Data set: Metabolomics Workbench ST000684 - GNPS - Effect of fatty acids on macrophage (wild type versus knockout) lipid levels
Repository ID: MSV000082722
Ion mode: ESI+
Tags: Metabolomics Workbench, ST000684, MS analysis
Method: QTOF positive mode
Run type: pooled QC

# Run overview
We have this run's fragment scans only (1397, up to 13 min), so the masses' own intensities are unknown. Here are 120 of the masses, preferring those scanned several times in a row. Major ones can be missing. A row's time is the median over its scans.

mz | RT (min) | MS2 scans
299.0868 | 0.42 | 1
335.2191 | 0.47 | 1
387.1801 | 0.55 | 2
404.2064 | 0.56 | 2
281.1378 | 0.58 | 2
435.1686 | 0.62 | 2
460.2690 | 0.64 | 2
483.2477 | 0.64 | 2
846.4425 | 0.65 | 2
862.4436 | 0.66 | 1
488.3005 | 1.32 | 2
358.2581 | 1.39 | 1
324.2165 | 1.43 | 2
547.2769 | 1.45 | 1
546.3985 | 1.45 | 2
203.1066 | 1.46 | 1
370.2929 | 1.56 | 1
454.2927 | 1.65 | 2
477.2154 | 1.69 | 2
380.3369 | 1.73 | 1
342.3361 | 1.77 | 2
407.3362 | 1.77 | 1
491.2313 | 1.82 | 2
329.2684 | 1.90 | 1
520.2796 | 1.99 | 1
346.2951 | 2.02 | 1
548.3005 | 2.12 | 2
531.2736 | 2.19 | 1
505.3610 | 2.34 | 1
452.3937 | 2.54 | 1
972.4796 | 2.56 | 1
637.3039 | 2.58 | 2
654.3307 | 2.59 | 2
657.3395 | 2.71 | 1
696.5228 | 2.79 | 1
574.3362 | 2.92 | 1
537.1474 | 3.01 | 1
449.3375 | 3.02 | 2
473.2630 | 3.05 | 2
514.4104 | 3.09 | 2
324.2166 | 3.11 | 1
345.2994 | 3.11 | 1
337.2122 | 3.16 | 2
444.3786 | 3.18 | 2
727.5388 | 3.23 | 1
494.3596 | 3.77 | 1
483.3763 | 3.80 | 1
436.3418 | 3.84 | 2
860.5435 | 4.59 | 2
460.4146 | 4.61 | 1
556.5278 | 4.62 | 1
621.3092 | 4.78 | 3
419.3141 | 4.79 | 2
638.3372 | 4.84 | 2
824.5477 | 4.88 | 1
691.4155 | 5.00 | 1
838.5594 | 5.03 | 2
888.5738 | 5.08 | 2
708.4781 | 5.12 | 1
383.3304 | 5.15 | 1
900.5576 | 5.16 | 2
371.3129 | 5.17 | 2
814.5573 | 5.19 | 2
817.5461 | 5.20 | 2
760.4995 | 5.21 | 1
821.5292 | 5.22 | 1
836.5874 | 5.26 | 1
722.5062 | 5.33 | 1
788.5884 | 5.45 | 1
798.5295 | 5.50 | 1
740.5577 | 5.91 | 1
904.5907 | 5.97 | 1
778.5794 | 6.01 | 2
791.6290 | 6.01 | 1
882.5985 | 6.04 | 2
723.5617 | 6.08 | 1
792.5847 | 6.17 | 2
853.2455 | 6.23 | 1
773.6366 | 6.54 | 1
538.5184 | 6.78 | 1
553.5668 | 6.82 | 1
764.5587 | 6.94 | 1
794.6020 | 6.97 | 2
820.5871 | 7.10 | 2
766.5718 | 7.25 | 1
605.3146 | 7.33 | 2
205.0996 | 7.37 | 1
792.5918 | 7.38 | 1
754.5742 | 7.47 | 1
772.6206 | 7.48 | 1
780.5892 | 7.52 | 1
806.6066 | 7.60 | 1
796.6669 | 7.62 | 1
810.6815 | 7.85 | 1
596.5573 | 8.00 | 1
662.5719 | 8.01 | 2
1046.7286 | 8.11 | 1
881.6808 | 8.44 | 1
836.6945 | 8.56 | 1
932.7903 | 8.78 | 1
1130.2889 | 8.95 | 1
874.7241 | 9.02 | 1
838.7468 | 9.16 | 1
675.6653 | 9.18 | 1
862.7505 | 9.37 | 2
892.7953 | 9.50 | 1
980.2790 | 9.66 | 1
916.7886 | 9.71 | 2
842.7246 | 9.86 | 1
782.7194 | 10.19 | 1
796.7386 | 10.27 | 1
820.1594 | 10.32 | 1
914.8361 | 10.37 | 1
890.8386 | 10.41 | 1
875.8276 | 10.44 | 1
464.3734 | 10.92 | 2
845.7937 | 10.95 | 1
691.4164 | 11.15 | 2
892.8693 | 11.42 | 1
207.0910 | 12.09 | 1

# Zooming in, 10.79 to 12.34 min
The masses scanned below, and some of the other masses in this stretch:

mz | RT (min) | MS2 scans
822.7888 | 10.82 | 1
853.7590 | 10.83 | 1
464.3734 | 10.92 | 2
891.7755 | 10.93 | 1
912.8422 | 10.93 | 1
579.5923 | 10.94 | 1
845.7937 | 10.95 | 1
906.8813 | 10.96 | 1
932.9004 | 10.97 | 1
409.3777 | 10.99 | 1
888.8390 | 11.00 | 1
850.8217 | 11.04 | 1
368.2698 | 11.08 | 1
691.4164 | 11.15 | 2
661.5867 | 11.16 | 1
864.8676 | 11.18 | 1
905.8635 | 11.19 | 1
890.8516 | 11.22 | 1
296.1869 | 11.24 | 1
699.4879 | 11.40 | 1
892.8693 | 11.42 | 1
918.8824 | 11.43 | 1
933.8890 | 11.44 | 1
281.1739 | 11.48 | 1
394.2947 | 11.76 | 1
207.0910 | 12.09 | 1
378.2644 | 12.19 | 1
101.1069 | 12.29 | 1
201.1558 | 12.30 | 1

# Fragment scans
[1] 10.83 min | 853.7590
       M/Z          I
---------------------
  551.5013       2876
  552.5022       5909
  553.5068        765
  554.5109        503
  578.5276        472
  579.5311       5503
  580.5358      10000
The ion is C54H102NaO5+. Another ion of the same compound would help confirm this.

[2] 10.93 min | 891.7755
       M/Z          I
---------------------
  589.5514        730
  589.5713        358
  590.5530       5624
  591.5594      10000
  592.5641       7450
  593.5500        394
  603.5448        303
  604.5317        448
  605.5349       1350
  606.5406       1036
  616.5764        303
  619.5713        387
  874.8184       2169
The ion is C57H104NaO5+. Another ion of the same compound would help confirm this.

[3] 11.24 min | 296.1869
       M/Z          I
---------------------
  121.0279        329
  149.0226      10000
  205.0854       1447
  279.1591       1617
Likely Dibutyl phthalate, CCCCOC(=O)c1ccccc1C(=O)OCCCC or a close isomer (C16H22O4, [M+NH4]+). Confidence 0.90. Likely class: Benzene and substituted derivatives.
Ranked candidates for C16H22O4 [M+NH4]+: 0.45 Dibutyl phthalate, CCCCOC(=O)c1ccccc1C(=O)OCCCC | 0.03 Diisobutyl phthalate, CC(C)COC(=O)c1ccccc1C(=O)OCC(C)C | 0.52 other
Peaks: 149.0226 C8H5O3+ | 279.1591 C16H23O4+ loss of NH3

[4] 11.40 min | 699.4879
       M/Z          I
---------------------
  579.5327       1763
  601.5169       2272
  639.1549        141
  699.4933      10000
C37H73NaO8P+; most likely C37H73O8P as [M+Na]+. No structure assigned. Confidence 0.80. Likely class: Glycerophospholipids.
Peaks: 579.5327 C35H72NaO4+ | 601.5169 C37H70NaO4+ loss of H3PO4 | 699.4933 C37H73NaO8P+ (precursor)

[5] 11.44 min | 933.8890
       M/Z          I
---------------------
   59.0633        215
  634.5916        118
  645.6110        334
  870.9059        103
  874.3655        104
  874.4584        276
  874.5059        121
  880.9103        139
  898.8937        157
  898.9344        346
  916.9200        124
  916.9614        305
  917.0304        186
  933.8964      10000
Tentative composition C59H117N2O5+. Another ion of the same compound would help confirm this.

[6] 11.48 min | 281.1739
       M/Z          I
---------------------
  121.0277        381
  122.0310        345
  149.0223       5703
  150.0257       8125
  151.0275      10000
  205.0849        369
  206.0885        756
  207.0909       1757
Tentative composition C16H25O4+. The call may need more than this one scan. Some main peaks are unassigned, so the spectrum may be mixed.

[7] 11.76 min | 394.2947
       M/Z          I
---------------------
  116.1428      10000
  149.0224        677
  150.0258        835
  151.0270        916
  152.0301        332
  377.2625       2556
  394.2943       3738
Ranked ion formulas (unconfirmed): C23H40NO4+, score 0.62. Assuming C23H40NO4+: fragments: 149.0224 C8H5O3+, 116.1428 C7H18N+.

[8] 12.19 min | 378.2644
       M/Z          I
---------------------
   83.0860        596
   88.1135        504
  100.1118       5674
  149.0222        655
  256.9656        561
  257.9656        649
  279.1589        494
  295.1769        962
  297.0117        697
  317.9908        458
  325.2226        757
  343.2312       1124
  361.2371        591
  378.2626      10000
Tentative composition C22H36NO4+. Confidence 0.68.
Peaks: 83.0860 C6H11+ | 100.1118 C6H14N+ | 149.0222 C8H5O3+ | 279.1589 C16H23O4+ loss of C6H13N | 295.1769 C16H25NO4+• | 325.2226 C18H31NO4+• | 361.2371 C22H33O4+ loss of NH3 | 378.2626 C22H36NO4+ (precursor)

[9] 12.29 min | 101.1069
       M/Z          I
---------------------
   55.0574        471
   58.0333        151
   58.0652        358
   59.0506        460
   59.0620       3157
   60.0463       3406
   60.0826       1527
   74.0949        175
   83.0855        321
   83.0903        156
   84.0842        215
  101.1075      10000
Tentative composition C5H13N2+. The call may need more than this one scan.

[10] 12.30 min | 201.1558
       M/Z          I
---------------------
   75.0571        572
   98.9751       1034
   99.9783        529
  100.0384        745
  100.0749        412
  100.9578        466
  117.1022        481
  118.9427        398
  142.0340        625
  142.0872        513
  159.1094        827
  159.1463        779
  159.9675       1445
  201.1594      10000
Mass differences fit C3H6 to 159.1094.

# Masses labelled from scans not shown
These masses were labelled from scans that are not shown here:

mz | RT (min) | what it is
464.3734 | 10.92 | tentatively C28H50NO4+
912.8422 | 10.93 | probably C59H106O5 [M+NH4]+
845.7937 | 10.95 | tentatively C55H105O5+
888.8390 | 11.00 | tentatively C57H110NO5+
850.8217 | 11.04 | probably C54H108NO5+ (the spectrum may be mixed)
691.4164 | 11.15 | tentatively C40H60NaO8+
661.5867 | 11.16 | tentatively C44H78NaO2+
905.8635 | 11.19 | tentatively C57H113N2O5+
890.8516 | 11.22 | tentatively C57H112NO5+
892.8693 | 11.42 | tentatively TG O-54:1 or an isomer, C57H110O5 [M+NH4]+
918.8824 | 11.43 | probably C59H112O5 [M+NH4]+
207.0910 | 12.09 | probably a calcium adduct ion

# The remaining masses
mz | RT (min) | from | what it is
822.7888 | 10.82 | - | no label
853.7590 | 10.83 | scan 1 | probably C54H102NaO5+
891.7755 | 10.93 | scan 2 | probably C57H104NaO5+
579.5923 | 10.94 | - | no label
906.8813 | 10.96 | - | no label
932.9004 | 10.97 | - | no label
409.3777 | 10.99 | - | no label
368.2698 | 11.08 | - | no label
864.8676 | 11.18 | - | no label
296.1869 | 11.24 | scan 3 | likely Dibutyl phthalate or an isomer, C16H22O4 [M+NH4]+, usually a lab contaminant
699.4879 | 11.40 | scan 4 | probably C37H73O8P [M+Na]+
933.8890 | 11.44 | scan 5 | tentatively C59H117N2O5+
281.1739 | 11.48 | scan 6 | tentatively C16H25O4+ (the spectrum may be mixed)
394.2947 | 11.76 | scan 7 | no label
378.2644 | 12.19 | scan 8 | tentatively C22H36NO4+
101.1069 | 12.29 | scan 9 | tentatively C5H13N2+
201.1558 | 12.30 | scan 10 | no label